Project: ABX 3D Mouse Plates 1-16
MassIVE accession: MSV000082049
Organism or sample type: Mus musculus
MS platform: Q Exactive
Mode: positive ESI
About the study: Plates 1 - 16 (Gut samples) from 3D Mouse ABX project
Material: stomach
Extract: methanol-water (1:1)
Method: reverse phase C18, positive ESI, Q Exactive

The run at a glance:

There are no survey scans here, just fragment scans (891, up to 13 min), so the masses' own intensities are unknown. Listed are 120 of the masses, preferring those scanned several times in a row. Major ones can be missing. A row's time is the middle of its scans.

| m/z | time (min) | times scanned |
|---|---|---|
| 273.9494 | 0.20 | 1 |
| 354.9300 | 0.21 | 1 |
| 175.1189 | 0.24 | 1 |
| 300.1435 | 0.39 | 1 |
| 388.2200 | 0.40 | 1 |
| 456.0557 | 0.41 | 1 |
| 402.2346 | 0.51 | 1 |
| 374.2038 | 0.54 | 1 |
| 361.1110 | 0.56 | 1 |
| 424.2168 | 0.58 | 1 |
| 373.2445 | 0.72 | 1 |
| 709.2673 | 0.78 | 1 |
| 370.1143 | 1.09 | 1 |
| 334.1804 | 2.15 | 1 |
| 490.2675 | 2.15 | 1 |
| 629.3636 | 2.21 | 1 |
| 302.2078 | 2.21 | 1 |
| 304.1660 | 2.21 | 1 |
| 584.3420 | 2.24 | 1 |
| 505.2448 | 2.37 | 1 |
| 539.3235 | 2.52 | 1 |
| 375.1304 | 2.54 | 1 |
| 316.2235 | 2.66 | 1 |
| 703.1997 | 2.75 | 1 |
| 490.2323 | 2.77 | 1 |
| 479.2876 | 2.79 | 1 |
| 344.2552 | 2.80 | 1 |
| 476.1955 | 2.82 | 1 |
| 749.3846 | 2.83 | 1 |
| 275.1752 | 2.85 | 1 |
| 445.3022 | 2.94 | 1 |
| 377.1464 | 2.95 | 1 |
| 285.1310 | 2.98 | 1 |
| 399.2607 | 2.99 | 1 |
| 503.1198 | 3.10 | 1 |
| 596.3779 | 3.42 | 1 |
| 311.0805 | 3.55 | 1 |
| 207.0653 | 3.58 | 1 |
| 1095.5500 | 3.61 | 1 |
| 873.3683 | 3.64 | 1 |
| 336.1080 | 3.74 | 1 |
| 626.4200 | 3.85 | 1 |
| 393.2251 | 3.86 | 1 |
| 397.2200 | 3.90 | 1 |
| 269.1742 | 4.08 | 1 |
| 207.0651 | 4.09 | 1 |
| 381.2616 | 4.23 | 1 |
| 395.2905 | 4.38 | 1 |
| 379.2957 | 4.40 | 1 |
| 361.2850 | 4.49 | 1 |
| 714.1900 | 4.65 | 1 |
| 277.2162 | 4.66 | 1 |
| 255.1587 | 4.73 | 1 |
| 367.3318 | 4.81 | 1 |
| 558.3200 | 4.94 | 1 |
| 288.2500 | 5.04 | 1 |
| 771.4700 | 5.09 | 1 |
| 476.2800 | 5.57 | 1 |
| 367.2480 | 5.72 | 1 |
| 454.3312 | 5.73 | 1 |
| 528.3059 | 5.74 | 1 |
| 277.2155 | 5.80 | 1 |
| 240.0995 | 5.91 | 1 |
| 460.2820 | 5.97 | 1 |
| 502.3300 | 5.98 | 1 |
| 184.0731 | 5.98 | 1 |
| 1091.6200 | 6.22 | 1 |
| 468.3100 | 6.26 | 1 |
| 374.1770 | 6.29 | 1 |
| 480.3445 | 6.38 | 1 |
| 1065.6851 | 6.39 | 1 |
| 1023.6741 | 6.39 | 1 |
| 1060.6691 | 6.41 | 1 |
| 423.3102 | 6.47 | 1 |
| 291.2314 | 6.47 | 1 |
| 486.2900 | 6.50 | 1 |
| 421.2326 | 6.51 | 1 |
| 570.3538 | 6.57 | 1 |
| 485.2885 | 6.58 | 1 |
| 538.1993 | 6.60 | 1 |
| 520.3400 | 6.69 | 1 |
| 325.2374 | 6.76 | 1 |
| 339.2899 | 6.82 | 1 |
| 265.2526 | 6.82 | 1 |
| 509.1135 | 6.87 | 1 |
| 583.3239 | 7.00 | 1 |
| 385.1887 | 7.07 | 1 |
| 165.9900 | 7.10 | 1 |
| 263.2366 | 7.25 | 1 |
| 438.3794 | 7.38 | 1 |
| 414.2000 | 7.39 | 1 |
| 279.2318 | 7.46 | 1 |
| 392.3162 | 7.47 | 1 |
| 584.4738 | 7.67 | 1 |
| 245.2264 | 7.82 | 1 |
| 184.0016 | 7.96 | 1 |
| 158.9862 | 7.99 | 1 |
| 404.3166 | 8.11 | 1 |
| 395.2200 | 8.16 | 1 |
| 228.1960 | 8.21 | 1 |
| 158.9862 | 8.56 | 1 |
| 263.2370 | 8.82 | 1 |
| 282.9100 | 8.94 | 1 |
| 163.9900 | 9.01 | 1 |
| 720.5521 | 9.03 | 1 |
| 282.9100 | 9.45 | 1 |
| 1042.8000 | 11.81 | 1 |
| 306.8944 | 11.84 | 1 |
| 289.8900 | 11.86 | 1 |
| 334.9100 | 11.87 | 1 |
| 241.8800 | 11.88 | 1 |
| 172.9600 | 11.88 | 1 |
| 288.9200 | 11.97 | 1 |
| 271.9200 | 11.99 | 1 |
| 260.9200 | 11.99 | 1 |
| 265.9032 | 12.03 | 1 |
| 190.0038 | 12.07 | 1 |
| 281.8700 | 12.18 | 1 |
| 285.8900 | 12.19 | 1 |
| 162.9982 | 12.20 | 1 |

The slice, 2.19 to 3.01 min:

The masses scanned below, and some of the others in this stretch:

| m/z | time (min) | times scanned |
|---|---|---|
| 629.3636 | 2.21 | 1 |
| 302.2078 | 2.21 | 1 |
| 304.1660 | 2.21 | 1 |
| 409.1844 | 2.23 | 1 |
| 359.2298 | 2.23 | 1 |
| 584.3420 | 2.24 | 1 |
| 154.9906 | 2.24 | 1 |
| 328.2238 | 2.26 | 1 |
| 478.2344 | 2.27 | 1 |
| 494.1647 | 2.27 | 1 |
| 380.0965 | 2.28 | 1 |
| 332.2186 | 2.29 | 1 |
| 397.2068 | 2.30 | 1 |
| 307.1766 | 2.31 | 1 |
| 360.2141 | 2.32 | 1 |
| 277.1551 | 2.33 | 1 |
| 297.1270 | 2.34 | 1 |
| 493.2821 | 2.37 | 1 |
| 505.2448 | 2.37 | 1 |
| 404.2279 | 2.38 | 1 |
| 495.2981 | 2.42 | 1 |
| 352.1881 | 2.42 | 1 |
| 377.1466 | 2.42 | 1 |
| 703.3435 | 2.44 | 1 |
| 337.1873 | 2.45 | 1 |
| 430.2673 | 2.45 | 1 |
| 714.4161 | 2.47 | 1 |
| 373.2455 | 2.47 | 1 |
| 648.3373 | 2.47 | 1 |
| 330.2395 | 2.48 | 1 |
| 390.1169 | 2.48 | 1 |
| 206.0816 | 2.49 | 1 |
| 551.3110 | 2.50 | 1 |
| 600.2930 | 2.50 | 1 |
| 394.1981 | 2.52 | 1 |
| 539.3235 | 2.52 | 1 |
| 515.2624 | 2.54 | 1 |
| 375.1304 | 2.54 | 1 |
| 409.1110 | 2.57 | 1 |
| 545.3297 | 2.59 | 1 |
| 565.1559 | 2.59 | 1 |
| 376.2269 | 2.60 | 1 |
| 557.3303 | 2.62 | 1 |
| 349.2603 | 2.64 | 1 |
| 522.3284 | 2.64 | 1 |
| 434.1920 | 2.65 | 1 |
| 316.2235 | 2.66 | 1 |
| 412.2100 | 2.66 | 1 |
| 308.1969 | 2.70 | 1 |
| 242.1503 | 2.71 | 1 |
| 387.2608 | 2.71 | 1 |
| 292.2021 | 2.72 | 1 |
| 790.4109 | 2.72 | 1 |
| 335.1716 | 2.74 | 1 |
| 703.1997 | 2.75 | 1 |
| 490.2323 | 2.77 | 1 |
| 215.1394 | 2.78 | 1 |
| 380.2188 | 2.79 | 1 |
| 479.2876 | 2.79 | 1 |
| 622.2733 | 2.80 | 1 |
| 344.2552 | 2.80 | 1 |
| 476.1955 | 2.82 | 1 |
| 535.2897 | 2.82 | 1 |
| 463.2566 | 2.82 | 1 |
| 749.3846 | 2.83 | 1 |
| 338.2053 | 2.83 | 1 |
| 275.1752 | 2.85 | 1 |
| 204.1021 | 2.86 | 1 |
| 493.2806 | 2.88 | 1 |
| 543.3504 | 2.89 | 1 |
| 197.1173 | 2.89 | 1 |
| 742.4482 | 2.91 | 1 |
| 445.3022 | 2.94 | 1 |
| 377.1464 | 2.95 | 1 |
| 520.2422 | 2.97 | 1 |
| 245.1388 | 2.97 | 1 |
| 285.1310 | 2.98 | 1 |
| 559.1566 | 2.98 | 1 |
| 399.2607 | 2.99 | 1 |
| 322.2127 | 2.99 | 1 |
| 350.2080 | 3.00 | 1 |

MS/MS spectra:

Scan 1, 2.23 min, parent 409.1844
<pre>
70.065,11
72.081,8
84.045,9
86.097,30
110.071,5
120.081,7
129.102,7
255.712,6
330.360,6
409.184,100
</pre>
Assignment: By mass alone: 120.081 C8H10N+, 110.071 C5H8N3+, 86.097 C5H12N+, 84.045 C4H6NO+, 72.081 C4H10N+, 70.065 C4H8N+.

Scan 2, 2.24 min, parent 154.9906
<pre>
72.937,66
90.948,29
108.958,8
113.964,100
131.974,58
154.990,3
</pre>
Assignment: Reads as inorganic or metal-containing ion. Confidence 0.80.

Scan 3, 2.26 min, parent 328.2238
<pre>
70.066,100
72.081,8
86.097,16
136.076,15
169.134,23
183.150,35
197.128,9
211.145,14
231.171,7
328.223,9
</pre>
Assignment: C16H30N3O4+; most likely C16H29N3O4 as [M+H]+. No structure assigned. Confidence 0.93.
Annotated peaks: m/z 70.066 C4H8N+ | m/z 72.081 C4H10N+ | m/z 86.097 C5H12N+ | m/z 136.076 C8H10NO+ | m/z 169.134 C9H17N2O+ | m/z 183.150 C10H19N2O+ | m/z 197.128 C10H17N2O2+ | m/z 211.145 C11H19N2O2+ | m/z 231.171 C11H23N2O3+ | m/z 328.223 precursor
Chance of each structure for C16H29N3O4 [M+H]+: Ile-Pro-Val, CCC(C)C(N)C(=O)N1CCCC1C(=O)NC(C(=O)O)C(C)C: 0.28 | Leu-Pro-Val, CC(C)CC(N)C(=O)N1CCCC1C(=O)NC(C(=O)O)C(C)C: 0.10 | CCC(C)C(NC(=O)C1CCCN1C(=O)C(N)C(C)C)C(=O)O: 0.03 | other: 0.59

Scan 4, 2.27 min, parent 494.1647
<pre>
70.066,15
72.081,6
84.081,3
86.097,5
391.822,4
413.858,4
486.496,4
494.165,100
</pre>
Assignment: By mass alone: 86.097 C5H12N+, 84.081 C5H10N+, 72.081 C4H10N+, 70.066 C4H8N+. Formula candidates: C23H28NO11+ 0.31.

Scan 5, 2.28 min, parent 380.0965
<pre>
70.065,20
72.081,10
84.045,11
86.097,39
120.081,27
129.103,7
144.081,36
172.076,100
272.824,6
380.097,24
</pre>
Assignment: By mass alone: 144.081 C10H10N+, 129.103 C6H13N2O+, 120.081 C8H10N+, 86.097 C5H12N+, 84.045 C4H6NO+, 72.081 C4H10N+, 70.065 C4H8N+. Formula candidates: C11H19N5O8P+ 0.50; C17H18NO9+ 0.29.

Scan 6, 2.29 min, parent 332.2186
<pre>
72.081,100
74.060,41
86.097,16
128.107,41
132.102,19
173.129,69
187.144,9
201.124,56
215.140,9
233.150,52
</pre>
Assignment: C15H30N3O5+; most likely C15H29N3O5 as [M+H]+. No structure assigned. Confidence 1.00. Likely class: Polypeptides.
Annotated peaks: m/z 72.081 C4H10N+ | m/z 74.060 C3H8NO+ | m/z 86.097 C5H12N+ | m/z 128.107 C7H14NO+ | m/z 132.102 C6H14NO2+ | m/z 173.129 C8H17N2O2+ | m/z 187.144 C9H19N2O2+ | m/z 201.124 C9H17N2O3+ | m/z 215.140 C10H19N2O3+ | m/z 233.150 C10H21N2O4+
Chance of each structure for C15H29N3O5 [M+H]+: Val-Thr-Leu, CC(C)CC(NC(=O)C(NC(=O)C(N)C(C)C)C(C)O)C(=O)O: 0.16 | Val-Thr-Ile, CCC(C)C(NC(=O)C(NC(=O)C(N)C(C)C)C(C)O)C(=O)O: 0.06 | other: 0.78

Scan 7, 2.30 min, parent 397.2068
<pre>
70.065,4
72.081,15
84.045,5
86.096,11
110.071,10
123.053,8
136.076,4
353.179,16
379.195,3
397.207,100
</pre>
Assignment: Ion formula probably C16H30N4NaO6+. Confidence 0.62.
Annotated peaks: m/z 70.065 C4H8N+ | m/z 72.081 C4H10N+ | m/z 84.045 C4H6NO+ | m/z 86.096 C5H12N+ | m/z 110.071 C5H8N3+ | m/z 123.053 C4H8N2NaO+ | m/z 136.076 C8H10NO+ | m/z 353.179 C14H26N4NaO5+ | m/z 379.195 C16H28N4NaO5+ | m/z 397.207 precursor

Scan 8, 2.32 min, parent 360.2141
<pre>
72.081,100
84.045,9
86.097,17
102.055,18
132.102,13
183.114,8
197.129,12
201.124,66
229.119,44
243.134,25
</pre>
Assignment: C16H30N3O6+; most likely C16H29N3O6 as [M+H]+. No structure assigned. Confidence 0.97.
Annotated peaks: m/z 72.081 C4H10N+ | m/z 84.045 C4H6NO+ | m/z 86.097 C5H12N+ | m/z 102.055 C4H8NO2+ | m/z 132.102 C6H14NO2+ | m/z 183.114 C9H15N2O2+ | m/z 197.129 C10H17N2O2+ | m/z 201.124 C9H17N2O3+ | m/z 229.119 C10H17N2O4+ | m/z 243.134 C11H19N2O4+
Chance of each structure for C16H29N3O6 [M+H]+: Val-Glu-Ile, CCC(C)C(NC(=O)C(CCC(=O)O)NC(=O)C(N)C(C)C)C(=O)O: 0.07 | Glu-Val-Ile, CCC(C)C(NC(=O)C(NC(=O)C(N)CCC(=O)O)C(C)C)C(=O)O: 0.03 | other: 0.90

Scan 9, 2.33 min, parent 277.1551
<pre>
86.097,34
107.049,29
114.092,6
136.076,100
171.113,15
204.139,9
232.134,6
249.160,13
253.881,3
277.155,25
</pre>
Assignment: [M+H]+, C15H20N2O3, CC(C)CC1NC(=O)C(Cc2ccc(O)cc2)NC1=O, Cyclo(Tyr-Leu) [level 2] Stereochemistry is not determined. Belongs to Carboxylic acids and derivatives.
Annotated peaks: m/z 86.097 C5H12N+ | m/z 107.049 C7H7O+ | m/z 114.092 C6H12NO+ | m/z 136.076 C8H10NO+ | m/z 171.113 C8H15N2O2+ | m/z 204.139 C13H18NO+ | m/z 232.134 C14H18NO2+ | m/z 249.160 C14H21N2O2+ | m/z 277.155 precursor

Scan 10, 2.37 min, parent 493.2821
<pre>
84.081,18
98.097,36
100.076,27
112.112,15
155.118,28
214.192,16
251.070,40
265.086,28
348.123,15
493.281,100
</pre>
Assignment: Tentatively O=C1C2c3cc(ccc3OC2c2ccc(O)cc2)C2CC(O)=NCCCN1CCCCNCCCN2 or a related isomer (C28H36N4O4, [M+H]+). Confidence 0.50.
Annotated peaks: m/z 84.081 C5H10N+ | m/z 98.097 C6H12N+ | m/z 100.076 C5H10NO+ | m/z 112.112 C7H14N+ | m/z 155.118 C8H15N2O+ | m/z 214.192 C11H24N3O+ | m/z 251.070 C16H11O3+ | m/z 265.086 C17H13O3+ | m/z 348.123 C21H18NO4+ | m/z 493.281 precursor
Chance of each structure for C28H36N4O4 [M+H]+: O=C1C2c3cc(ccc3OC2c2ccc(O)cc2)C2CC(O)=NCCCN1CCCCNCCCN2: 0.28 | O=C1CC2NCCCNCCCCN(CCCN1)C(=O)C=Cc1ccc(O)c(c1)Oc1ccc2cc1: 0.17 | O=C1CC2NCCCCNCCCN(CCCN1)C(=O)C1c3cc2ccc3OC1c1ccc(O)cc1: 0.05 | O=C1CC2NCCCNCCCCN(CCCN1)C(=O)C1c3c(cccc32)OC1c1ccc(O)cc1: 0.04 | other: 0.46

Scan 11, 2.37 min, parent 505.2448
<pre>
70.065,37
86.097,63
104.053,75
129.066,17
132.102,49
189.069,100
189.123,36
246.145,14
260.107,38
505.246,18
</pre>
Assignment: C20H37N6O7S+; most likely C20H36N6O7S as [M+H]+. No structure assigned. Confidence 0.94.
Annotated peaks: m/z 70.065 C4H8N+ | m/z 86.097 C5H12N+ | m/z 104.053 C4H10NS+ | m/z 129.066 C5H9N2O2+ | m/z 132.102 C6H14NO2+ | m/z 189.069 C7H13N2O2S+ | m/z 189.123 C8H17N2O3+ | m/z 246.145 C10H20N3O4+ | m/z 505.246 precursor

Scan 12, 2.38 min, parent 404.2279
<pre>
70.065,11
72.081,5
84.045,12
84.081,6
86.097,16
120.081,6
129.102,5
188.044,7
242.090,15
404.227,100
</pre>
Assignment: Ion formula probably C18H31N5NaO4+. A better scan would help confirm this. Confidence 0.70.
Annotated peaks: m/z 70.065 C4H8N+ | m/z 72.081 C4H10N+ | m/z 84.045 C4H6NO+ | m/z 84.081 C5H10N+ | m/z 86.097 C5H12N+ | m/z 120.081 C8H10N+ | m/z 129.102 C6H13N2O+ | m/z 188.044 C7H7N3NaO2+ | m/z 242.090 C11H13N3NaO2+ | m/z 404.227 precursor
Chance of each structure for C18H31N5O4 [M+Na]+: CC(C)CC(N)C(=O)NC(Cc1cnc[nH]1)C(=O)NC(CC(C)C)C(=O)O: 0.07 | CCC(C)C(NC(=O)C(Cc1cnc[nH]1)NC(=O)C(N)CC(C)C)C(=O)O: 0.05 | CCC(C)C(N)C(=O)NC(Cc1cnc[nH]1)C(=O)NC(C(=O)O)C(C)CC: 0.04 | other: 0.84

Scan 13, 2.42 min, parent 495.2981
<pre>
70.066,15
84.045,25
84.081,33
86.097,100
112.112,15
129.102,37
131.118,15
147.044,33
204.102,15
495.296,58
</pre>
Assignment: Ion formula probably C28H39N4O4+. A better scan would help confirm this. Confidence 0.76.
Annotated peaks: m/z 70.066 C4H8N+ | m/z 84.045 C4H6NO+ | m/z 84.081 C5H10N+ | m/z 86.097 C5H12N+ | m/z 112.112 C7H14N+ | m/z 129.102 C6H13N2O+ | m/z 131.118 C6H15N2O+ | m/z 147.044 C9H7O2+ | m/z 204.102 C12H14NO2+ | m/z 495.296 precursor

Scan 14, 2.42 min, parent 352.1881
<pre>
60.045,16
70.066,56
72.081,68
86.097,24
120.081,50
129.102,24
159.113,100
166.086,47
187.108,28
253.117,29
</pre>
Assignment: Tentatively Val-Ser-Phe, CC(C)C(N)C(=O)NC(CO)C(=O)NC(Cc1ccccc1)C(=O)O or a related isomer (C17H25N3O5, [M+H]+). Confidence 0.67. Likely class: Polypeptides.
Annotated peaks: m/z 60.045 C2H6NO+ | m/z 70.066 C4H8N+ | m/z 72.081 C4H10N+ | m/z 86.097 C5H12N+ | m/z 120.081 C8H10N+ | m/z 129.102 C6H13N2O+ | m/z 159.113 C7H15N2O2+ | m/z 166.086 C9H12NO2+ | m/z 187.108 C8H15N2O3+ | m/z 253.117 C12H17N2O4+

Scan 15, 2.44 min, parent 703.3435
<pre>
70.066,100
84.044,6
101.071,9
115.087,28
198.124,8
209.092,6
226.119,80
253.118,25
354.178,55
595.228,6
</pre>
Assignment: By mass alone: 115.087 C5H11N2O+, 101.071 C4H9N2O+, 84.044 C4H6NO+, 70.066 C4H8N+.

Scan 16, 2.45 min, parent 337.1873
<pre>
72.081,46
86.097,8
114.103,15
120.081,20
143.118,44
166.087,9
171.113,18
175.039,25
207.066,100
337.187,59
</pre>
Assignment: Likely Sinapoylagmatine, COc1cc(C=CC(=O)NCCCCN=C(N)N)cc(OC)c1O or a close isomer (C16H24N4O4, [M+H]+). Confidence 0.88. Likely class: Cinnamic acids and derivatives.
Annotated peaks: m/z 72.081 C4H10N+ | m/z 86.097 C5H12N+ | m/z 114.103 C5H12N3+ | m/z 120.081 C8H10N+ | m/z 143.118 C7H15N2O+ | m/z 166.087 C9H12NO2+ | m/z 171.113 C8H15N2O2+ | m/z 175.039 C10H7O3+ | m/z 207.066 C11H11O4+ | m/z 337.187 precursor
Chance of each structure for C16H24N4O4 [M+H]+: Sinapoylagmatine, COc1cc(C=CC(=O)NCCCCN=C(N)N)cc(OC)c1O: 0.33 | other: 0.67

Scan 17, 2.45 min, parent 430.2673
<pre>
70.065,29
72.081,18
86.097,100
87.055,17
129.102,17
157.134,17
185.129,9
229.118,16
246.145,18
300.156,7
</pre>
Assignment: By mass alone: 157.134 C8H17N2O+, 87.055 C3H7N2O+, 86.097 C5H12N+, 72.081 C4H10N+, 70.065 C4H8N+.

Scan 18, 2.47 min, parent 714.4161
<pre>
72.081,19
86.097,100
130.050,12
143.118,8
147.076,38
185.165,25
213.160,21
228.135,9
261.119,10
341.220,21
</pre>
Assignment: Ion formula probably C31H56N9O10+. Confidence 0.69.
Annotated peaks: m/z 72.081 C4H10N+ | m/z 86.097 C5H12N+ | m/z 130.050 C5H8NO3+ | m/z 143.118 C7H15N2O+ | m/z 147.076 C5H11N2O3+ | m/z 185.165 C10H21N2O+ | m/z 213.160 C11H21N2O2+ | m/z 228.135 C10H18N3O3+ | m/z 261.119 C9H17N4O5+

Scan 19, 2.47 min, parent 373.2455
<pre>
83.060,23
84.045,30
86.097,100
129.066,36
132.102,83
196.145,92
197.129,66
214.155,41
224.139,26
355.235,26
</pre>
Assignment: C17H33N4O5+; most likely C17H32N4O5 as [M+H]+. No structure assigned. Confidence 0.99.
Annotated peaks: m/z 83.060 C4H7N2+ | m/z 84.045 C4H6NO+ | m/z 86.097 C5H12N+ | m/z 129.066 C5H9N2O2+ | m/z 132.102 C6H14NO2+ | m/z 196.145 C10H18N3O+ | m/z 197.129 C10H17N2O2+ | m/z 214.155 C10H20N3O2+ | m/z 224.139 C11H18N3O2+ | m/z 355.235 C17H31N4O4+
Chance of each structure for C17H32N4O5 [M+H]+: Gln-Ile-Leu, CCC(C)C(NC(=O)C(N)CCC(N)=O)C(=O)NC(CC(C)C)C(=O)O: 0.08 | Gln-Leu-Ile, CCC(C)C(NC(=O)C(CC(C)C)NC(=O)C(N)CCC(N)=O)C(=O)O: 0.05 | Gln-Leu-Leu, CC(C)CC(NC(=O)C(CC(C)C)NC(=O)C(N)CCC(N)=O)C(=O)O: 0.05 | other: 0.82

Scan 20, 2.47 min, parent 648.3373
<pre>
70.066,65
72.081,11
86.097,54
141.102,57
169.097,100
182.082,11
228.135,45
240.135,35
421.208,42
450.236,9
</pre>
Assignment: C30H46N7O9+; most likely C30H45N7O9 as [M+H]+. No structure assigned. Confidence 0.90.
Annotated peaks: m/z 70.066 C4H8N+ | m/z 72.081 C4H10N+ | m/z 86.097 C5H12N+ | m/z 141.102 C7H13N2O+ | m/z 169.097 C8H13N2O2+ | m/z 182.082 C9H12NO3+ | m/z 228.135 C10H18N3O3+ | m/z 240.135 C11H18N3O3+ | m/z 421.208 C20H29N4O6+ | m/z 450.236 C21H32N5O6+
Chance of each structure for C30H45N7O9 [M+H]+: CC(C)CC(N)C(=O)NC(CC(N)=O)C(=O)N1CCCC1C(=O)NC(C)C(=O)NC(C)C(=O)NC(Cc1ccc(O)cc1)C(=O)O (in silico): 0.15 | other: 0.85

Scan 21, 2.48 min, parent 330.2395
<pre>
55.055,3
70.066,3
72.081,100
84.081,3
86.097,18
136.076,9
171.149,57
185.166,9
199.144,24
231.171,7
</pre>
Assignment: C16H32N3O4+; most likely C16H31N3O4 as [M+H]+. No structure assigned. Confidence 0.99.
Annotated peaks: m/z 72.081 C4H10N+ | m/z 86.097 C5H12N+ | m/z 136.076 C8H10NO+ | m/z 171.149 C9H19N2O+ | m/z 185.166 C10H21N2O+ | m/z 199.144 C10H19N2O2+ | m/z 231.171 C11H23N2O3+
Chance of each structure for C16H31N3O4 [M+H]+: Val-Val-Leu, CC(C)CC(NC(=O)C(NC(=O)C(N)C(C)C)C(C)C)C(=O)O: 0.29 | Val-Val-Ile, CCC(C)C(NC(=O)C(NC(=O)C(N)C(C)C)C(C)C)C(=O)O: 0.18 | other: 0.53

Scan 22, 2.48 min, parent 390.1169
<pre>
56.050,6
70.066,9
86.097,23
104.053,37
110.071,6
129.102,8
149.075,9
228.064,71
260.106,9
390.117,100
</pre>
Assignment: Precursor loses C6H10O5 to 228.064. By mass alone: 129.102 C6H13N2O+, 110.071 C5H8N3+, 86.097 C5H12N+, 70.066 C4H8N+, 56.050 C3H6N+.

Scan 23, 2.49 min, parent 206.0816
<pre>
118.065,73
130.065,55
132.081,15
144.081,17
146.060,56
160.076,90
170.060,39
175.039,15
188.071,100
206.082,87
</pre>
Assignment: Neutral formula C11H11NO3 ([M+H]+); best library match Indolelactic acid, SMILES O=C(O)C(O)Cc1c[nH]c2ccccc12. Compound class: Organoheterocyclic compounds / Indoles and derivatives.
Annotated peaks: m/z 118.065 C8H8N+ | m/z 130.065 C9H8N+ indolylmethyl (quinolinium) | m/z 132.081 C9H10N+ | m/z 144.081 C10H10N+ | m/z 146.060 C9H8NO+ | m/z 160.076 C10H10NO+ | m/z 170.060 C11H8NO+ | m/z 188.071 C11H10NO2+ | m/z 206.082 precursor

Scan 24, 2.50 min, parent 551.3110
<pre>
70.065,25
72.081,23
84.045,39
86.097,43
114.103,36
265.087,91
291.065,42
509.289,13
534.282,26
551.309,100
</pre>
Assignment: [M+H]+ of C28H38N8O4; best candidate, uncertain: Hordatine A, NC(N)=NCCCCNC(=O)C=Cc1ccc2c(c1)C(C(=O)NCCCCN=C(N)N)C(c1ccc(O)cc1)O2. Confidence 0.70. Likely class: 2-arylbenzofuran flavonoids.
Annotated peaks: m/z 70.065 C4H8N+ | m/z 72.081 C4H10N+ | m/z 84.045 C4H6NO+ | m/z 86.097 C5H12N+ | m/z 114.103 C5H12N3+ | m/z 265.087 C17H13O3+ | m/z 509.289 C27H37N6O4+ | m/z 534.282 C28H36N7O4+ | m/z 551.309 precursor
Chance of each structure for C28H38N8O4 [M+H]+: Hordatine A, NC(N)=NCCCCNC(=O)C=Cc1ccc2c(c1)C(C(=O)NCCCCN=C(N)N)C(c1ccc(O)cc1)O2: 0.70 | other: 0.30

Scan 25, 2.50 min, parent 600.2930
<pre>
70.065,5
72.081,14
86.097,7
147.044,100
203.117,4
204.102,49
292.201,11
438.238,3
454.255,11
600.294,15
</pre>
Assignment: Ion formula probably C31H42N3O9+. Confidence 0.59.
Annotated peaks: m/z 70.065 C4H8N+ | m/z 72.081 C4H10N+ | m/z 86.097 C5H12N+ | m/z 147.044 C9H7O2+ | m/z 204.102 C12H14NO2+ | m/z 292.201 C16H26N3O2+ | m/z 454.255 C22H36N3O7+ | m/z 600.294 precursor

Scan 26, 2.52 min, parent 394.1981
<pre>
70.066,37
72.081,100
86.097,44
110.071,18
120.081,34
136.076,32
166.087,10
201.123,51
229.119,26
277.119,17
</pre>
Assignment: Tentatively Val-Glu-Phe, CC(C)C(N)C(=O)NC(CCC(=O)O)C(=O)NC(Cc1ccccc1)C(=O)O or a related isomer (C19H27N3O6, [M+H]+). Confidence 0.68. Likely class: Carboxylic acids and derivatives.
Annotated peaks: m/z 70.066 C4H8N+ | m/z 72.081 C4H10N+ | m/z 86.097 C5H12N+ | m/z 110.071 C5H8N3+ | m/z 120.081 C8H10N+ | m/z 136.076 C8H10NO+ | m/z 166.087 C9H12NO2+ | m/z 201.123 C9H17N2O3+ | m/z 229.119 C10H17N2O4+ | m/z 277.119 C14H17N2O4+

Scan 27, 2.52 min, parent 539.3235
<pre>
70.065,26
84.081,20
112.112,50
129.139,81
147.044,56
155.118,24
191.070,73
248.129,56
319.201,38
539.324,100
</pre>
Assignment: C30H43N4O5+; most likely C30H42N4O5 as [M+H]+. No structure assigned. Confidence 0.94.
Annotated peaks: m/z 70.065 C4H8N+ | m/z 84.081 C5H10N+ | m/z 112.112 C7H14N+ | m/z 129.139 C7H17N2+ | m/z 147.044 C9H7O2+ | m/z 155.118 C8H15N2O+ | m/z 191.070 C11H11O3+ | m/z 248.129 C14H18NO3+ | m/z 319.201 C18H27N2O3+ | m/z 539.324 precursor
Chance of each structure for C30H42N4O5 [M+H]+: COc1ccc(C=CC(=O)N2CCCCNCCCNC(c3ccc(O)cc3)CC(=O)NCCC2)cc1OC (in silico): 0.13 | other: 0.87

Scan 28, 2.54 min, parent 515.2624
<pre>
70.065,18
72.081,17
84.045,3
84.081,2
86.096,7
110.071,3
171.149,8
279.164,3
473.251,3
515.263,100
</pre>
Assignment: Tentatively O=C1C2c3cc(ccc3OC2c2ccc(O)cc2)C2CC(O)=NCCCN1CCCCNCCCN2 or a related isomer (C28H36N4O4, [M+Na]+). Another ion of the same compound would help confirm this. Confidence 0.50.
Annotated peaks: m/z 70.065 C4H8N+ | m/z 72.081 C4H10N+ | m/z 84.045 C4H6NO+ | m/z 84.081 C5H10N+ | m/z 86.096 C5H12N+ | m/z 110.071 C5H8N3+ | m/z 171.149 C9H19N2O+ | m/z 473.251 C26H34N4NaO3+ | m/z 515.263 precursor

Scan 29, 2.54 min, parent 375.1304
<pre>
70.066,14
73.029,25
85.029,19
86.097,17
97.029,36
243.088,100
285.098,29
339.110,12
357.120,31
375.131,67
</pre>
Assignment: C17H19N4O6+; most likely C17H18N4O6 as [M+H]+. No structure assigned. Confidence 0.97. Likely class: Pteridines and derivatives.
Annotated peaks: m/z 70.066 C4H8N+ | m/z 73.029 C3H5O2+ | m/z 85.029 C4H5O2+ | m/z 86.097 C5H12N+ | m/z 97.029 C5H5O2+ | m/z 243.088 C12H11N4O2+ | m/z 285.098 C14H13N4O3+ | m/z 339.110 C17H15N4O4+ | m/z 357.120 C17H17N4O5+ | m/z 375.131 precursor

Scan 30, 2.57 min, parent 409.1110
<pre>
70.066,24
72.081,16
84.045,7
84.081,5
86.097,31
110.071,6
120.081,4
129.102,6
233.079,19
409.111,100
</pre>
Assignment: Precursor loses C6H8O6 to 233.079. By mass alone: 120.081 C8H10N+, 110.071 C5H8N3+, 86.097 C5H12N+, 84.081 C5H10N+, 84.045 C4H6NO+, 72.081 C4H10N+, 70.066 C4H8N+. Formula candidates: C15H17N6O8+ 0.17.

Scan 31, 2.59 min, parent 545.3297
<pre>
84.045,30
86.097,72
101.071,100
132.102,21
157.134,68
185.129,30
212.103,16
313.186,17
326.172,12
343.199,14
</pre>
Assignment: C24H45N6O8+; most likely C24H44N6O8 as [M+H]+. No structure assigned. Confidence 0.98.
Annotated peaks: m/z 84.045 C4H6NO+ | m/z 86.097 C5H12N+ | m/z 101.071 C4H9N2O+ | m/z 132.102 C6H14NO2+ | m/z 157.134 C8H17N2O+ | m/z 185.129 C9H17N2O2+ | m/z 212.103 C9H14N3O3+ | m/z 326.172 C15H24N3O5+

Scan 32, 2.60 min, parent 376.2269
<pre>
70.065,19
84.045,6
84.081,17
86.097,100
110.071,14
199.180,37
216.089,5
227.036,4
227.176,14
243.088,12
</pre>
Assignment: Tentatively Leu-Ile-Met, CCC(C)C(NC(=O)C(N)CC(C)C)C(=O)NC(CCSC)C(=O)O or a related isomer (C17H33N3O4S, [M+H]+). Confidence 0.51.
Annotated peaks: m/z 70.065 C4H8N+ | m/z 84.045 C4H6NO+ | m/z 84.081 C5H10N+ | m/z 86.097 C5H12N+ | m/z 110.071 C5H8N3+ | m/z 199.180 C11H23N2O+ | m/z 227.176 C12H23N2O2+

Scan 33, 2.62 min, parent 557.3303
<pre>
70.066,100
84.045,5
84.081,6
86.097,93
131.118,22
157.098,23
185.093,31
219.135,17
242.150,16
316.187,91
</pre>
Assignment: C25H45N6O8+; most likely C25H44N6O8 as [M+H]+. No structure assigned. Confidence 0.94. Likely class: Carboxylic acids and derivatives.
Annotated peaks: m/z 70.066 C4H8N+ | m/z 84.045 C4H6NO+ | m/z 84.081 C5H10N+ | m/z 86.097 C5H12N+ | m/z 131.118 C6H15N2O+ | m/z 157.098 C7H13N2O2+ | m/z 185.093 C8H13N2O3+ | m/z 242.150 C11H20N3O3+ | m/z 316.187 C14H26N3O5+

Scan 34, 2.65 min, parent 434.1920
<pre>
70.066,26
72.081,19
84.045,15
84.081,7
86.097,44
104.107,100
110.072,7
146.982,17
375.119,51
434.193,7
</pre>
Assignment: A weak lead: LPC 9:1;O, C17H34NO8P, [M+Na]+. Confidence 0.92.
Annotated peaks: m/z 70.066 C4H8N+ | m/z 72.081 C4H10N+ | m/z 84.045 C4H6NO+ | m/z 84.081 C5H10N+ | m/z 86.097 C5H12N+ | m/z 104.107 C5H14NO+ | m/z 146.982 C2H5NaO4P+ | m/z 375.119 C14H25NaO8P+ | m/z 434.193 precursor

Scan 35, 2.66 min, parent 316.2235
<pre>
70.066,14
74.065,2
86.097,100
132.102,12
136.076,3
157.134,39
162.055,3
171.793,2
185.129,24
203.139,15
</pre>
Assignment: C15H30N3O4+; most likely C15H29N3O4 as [M+H]+. No structure assigned. Confidence 0.99.
Annotated peaks: m/z 70.066 C4H8N+ | m/z 86.097 C5H12N+ | m/z 132.102 C6H14NO2+ | m/z 157.134 C8H17N2O+ | m/z 185.129 C9H17N2O2+ | m/z 203.139 C9H19N2O3+
Chance of each structure for C15H29N3O4 [M+H]+: Leu-Ala-Leu, CC(C)CC(N)C(=O)NC(C)C(=O)NC(CC(C)C)C(=O)O: 0.13 | other: 0.87

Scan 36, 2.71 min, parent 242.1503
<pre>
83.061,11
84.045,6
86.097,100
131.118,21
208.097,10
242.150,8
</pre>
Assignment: Ion formula C11H20N3O3+; adduct and structure open. Confidence 0.97. Likely class: Carboxylic acids and derivatives.
Annotated peaks: m/z 83.061 C4H7N2+ | m/z 84.045 C4H6NO+ | m/z 86.097 C5H12N+ | m/z 131.118 C6H15N2O+ | m/z 242.150 precursor

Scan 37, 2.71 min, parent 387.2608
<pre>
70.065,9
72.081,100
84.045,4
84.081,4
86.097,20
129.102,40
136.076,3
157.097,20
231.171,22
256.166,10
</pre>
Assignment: C18H35N4O5+; most likely C18H34N4O5 as [M+H]+. No structure assigned. Confidence 0.99. Likely class: Polypeptides.
Annotated peaks: m/z 70.065 C4H8N+ | m/z 72.081 C4H10N+ | m/z 84.081 C5H10N+ | m/z 86.097 C5H12N+ | m/z 129.102 C6H13N2O+ | m/z 157.097 C7H13N2O2+ | m/z 231.171 C11H23N2O3+ | m/z 256.166 C12H22N3O3+
Chance of each structure for C18H34N4O5 [M+H]+: CCC(C)C(NC(=O)C(NC(=O)C(NC(=O)CN)C(C)C)C(C)C)C(=O)O (in silico): 0.08 | CC(C)CC(NC(=O)C(NC(=O)C(NC(=O)CN)C(C)C)C(C)C)C(=O)O (in silico): 0.03 | other: 0.89

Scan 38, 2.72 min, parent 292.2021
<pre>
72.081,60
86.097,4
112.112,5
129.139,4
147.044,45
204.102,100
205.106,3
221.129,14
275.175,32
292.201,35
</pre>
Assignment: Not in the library, but it fragments like a known compound (NCCCCNCCCNC(=O)C=Cc1ccccc1) offset by +15.9949 = +O. Formula C16H25N3O2, [M+H]+. Likely change: an extra oxygen (hydroxylated or oxidized form). Treat the relationship as a lead only.
Annotated peaks: m/z 72.081 C4H10N+ | m/z 112.112 C7H14N+ | m/z 147.044 C9H7O2+ | m/z 204.102 C12H14NO2+ | m/z 221.129 C12H17N2O2+ | m/z 275.175 C16H23N2O2+ | m/z 292.201 precursor

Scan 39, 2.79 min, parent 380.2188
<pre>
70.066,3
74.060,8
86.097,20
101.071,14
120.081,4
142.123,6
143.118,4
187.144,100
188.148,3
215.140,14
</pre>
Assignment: C19H30N3O5+; most likely C19H29N3O5 as [M+H]+. No structure assigned. Confidence 1.00. Likely class: Polypeptides.
Annotated peaks: m/z 74.060 C3H8NO+ | m/z 86.097 C5H12N+ | m/z 101.071 C4H9N2O+ | m/z 120.081 C8H10N+ | m/z 142.123 C8H16NO+ | m/z 187.144 C9H19N2O2+ | m/z 215.140 C10H19N2O3+
Chance of each structure for C19H29N3O5 [M+H]+: Thr-Ile-Phe, CCC(C)C(NC(=O)C(N)C(C)O)C(=O)NC(Cc1ccccc1)C(=O)O: 0.44 | Thr-Leu-Phe, CC(C)CC(NC(=O)C(N)C(C)O)C(=O)NC(Cc1ccccc1)C(=O)O: 0.07 | other: 0.49

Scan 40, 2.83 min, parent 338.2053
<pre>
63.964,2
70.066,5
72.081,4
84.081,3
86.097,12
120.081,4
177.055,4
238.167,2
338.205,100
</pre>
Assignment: C15H29N3NaO4+; most likely C15H29N3O4 as [M+Na]+. No structure assigned. Another ion of the same compound would help confirm this. Confidence 0.91.
Annotated peaks: m/z 70.066 C4H8N+ | m/z 72.081 C4H10N+ | m/z 84.081 C5H10N+ | m/z 86.097 C5H12N+ | m/z 120.081 C8H10N+ | m/z 177.055 C10H9O3+ | m/z 238.167 C13H22N2O2+• | m/z 338.205 precursor

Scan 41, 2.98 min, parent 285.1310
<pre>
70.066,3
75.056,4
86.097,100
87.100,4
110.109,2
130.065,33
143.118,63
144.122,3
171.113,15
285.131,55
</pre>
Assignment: By mass alone: 130.065 C9H8N+, 86.097 C5H12N+.

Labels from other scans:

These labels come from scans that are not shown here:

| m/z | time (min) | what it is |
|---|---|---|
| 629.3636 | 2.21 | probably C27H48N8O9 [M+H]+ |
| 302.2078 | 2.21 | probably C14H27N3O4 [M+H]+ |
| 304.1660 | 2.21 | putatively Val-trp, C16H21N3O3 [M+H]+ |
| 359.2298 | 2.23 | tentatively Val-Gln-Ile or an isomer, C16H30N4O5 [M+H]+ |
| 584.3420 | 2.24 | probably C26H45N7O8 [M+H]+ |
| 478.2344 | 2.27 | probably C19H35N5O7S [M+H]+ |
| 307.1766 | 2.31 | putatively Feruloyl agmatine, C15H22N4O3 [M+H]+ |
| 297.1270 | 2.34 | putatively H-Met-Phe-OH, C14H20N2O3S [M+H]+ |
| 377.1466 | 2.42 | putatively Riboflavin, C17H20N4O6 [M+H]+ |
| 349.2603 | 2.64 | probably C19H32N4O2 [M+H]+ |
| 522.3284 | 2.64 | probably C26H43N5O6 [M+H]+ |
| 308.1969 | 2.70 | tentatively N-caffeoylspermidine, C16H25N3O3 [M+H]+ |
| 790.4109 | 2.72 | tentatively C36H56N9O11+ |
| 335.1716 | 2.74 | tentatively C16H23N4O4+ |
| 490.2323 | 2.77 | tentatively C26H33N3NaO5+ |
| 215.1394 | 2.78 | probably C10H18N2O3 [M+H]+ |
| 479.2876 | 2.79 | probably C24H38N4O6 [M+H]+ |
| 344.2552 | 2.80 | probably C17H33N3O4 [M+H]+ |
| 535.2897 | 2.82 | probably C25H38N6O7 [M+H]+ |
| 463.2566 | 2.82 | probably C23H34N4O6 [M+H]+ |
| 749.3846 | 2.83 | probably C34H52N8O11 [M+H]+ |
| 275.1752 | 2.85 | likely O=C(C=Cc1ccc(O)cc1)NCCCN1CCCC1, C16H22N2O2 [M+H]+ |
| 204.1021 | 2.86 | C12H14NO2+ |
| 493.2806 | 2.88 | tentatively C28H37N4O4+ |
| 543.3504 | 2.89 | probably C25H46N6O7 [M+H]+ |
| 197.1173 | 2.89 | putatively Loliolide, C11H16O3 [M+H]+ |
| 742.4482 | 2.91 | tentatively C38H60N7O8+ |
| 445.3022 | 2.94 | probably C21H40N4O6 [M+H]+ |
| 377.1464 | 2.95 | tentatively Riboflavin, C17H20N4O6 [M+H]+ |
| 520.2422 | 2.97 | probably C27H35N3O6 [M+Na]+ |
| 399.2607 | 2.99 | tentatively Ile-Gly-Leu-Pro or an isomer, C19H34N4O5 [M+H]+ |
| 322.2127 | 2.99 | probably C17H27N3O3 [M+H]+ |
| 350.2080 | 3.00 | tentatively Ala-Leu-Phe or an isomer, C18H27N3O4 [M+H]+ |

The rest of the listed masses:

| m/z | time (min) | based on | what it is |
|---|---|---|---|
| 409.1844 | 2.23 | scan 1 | unassigned |
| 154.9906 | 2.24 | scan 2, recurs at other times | probably an inorganic or metal-containing ion (perhaps background, or a peak's tail) |
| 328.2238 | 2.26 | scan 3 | probably C16H29N3O4 [M+H]+ |
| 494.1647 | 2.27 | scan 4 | unassigned |
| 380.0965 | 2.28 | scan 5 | unassigned |
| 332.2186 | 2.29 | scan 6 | probably C15H29N3O5 [M+H]+ |
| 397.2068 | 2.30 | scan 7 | tentatively C16H30N4NaO6+ |
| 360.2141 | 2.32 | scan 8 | probably C16H29N3O6 [M+H]+ |
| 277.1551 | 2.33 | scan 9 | putatively Cyclo(Tyr-Leu) or an isomer, C15H20N2O3 [M+H]+ |
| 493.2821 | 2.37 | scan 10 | tentatively O=C1C2c3cc(ccc3OC2c2ccc(O)cc2)C2CC(O)=NCCCN1CCCCNCCCN2 or an isomer, C28H36N4O4 [M+H]+ |
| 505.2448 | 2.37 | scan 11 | probably C20H36N6O7S [M+H]+ |
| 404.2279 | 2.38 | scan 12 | tentatively C18H31N5NaO4+ |
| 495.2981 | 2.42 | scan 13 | tentatively C28H39N4O4+ |
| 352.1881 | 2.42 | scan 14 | tentatively Val-Ser-Phe or an isomer, C17H25N3O5 [M+H]+ |
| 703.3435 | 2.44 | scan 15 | unassigned |
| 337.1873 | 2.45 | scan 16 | likely Sinapoylagmatine or an isomer, C16H24N4O4 [M+H]+ |
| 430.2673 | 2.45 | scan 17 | unassigned |
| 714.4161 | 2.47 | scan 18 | tentatively C31H56N9O10+ |
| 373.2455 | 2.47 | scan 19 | probably C17H32N4O5 [M+H]+ |
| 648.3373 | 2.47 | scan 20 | probably C30H45N7O9 [M+H]+ |
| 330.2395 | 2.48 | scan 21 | probably C16H31N3O4 [M+H]+ |
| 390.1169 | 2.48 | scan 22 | unassigned |
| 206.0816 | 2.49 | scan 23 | putatively Indolelactic acid, C11H11NO3 [M+H]+ |
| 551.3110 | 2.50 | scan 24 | tentatively Hordatine A, C28H38N8O4 [M+H]+ |
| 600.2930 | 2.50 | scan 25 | tentatively C31H42N3O9+ |
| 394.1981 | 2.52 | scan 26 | tentatively Val-Glu-Phe or an isomer, C19H27N3O6 [M+H]+ |
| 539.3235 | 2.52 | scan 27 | probably C30H42N4O5 [M+H]+ |
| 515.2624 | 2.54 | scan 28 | tentatively O=C1C2c3cc(ccc3OC2c2ccc(O)cc2)C2CC(O)=NCCCN1CCCCNCCCN2 or an isomer, C28H36N4O4 [M+Na]+ |
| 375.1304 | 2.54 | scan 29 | probably C17H18N4O6 [M+H]+ |
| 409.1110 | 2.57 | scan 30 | unassigned |
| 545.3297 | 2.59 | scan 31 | probably C24H44N6O8 [M+H]+ |
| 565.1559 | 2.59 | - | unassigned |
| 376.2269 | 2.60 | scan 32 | tentatively Leu-Ile-Met or an isomer, C17H33N3O4S [M+H]+ |
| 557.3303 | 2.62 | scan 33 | probably C25H44N6O8 [M+H]+ |
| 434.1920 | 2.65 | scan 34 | tentatively LPC 9:1;O, C17H34NO8P [M+Na]+ |
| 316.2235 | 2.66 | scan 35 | probably C15H29N3O4 [M+H]+ |
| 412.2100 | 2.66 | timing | probably [M+H]+ of the molecule that gives 434.1920 (tentatively LPC 9:1;O) |
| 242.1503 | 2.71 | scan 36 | C11H20N3O3+ |
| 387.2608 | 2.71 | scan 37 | probably C18H34N4O5 [M+H]+ |
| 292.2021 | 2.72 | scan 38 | probably C16H25N3O2 [M+H]+ |
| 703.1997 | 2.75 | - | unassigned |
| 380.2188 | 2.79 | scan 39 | probably C19H29N3O5 [M+H]+ |
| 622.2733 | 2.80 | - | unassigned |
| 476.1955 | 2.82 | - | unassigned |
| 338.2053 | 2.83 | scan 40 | probably C15H29N3O4 [M+Na]+ |
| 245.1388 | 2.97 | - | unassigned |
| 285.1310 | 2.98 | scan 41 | unassigned |
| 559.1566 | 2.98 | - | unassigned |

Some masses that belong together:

- At 2.65 min, 2 masses probably come from one molecule, tentatively LPC 9:1;O (C17H34NO8P): 434.1920 [M+Na]+ and 412.2100 [M+H]+.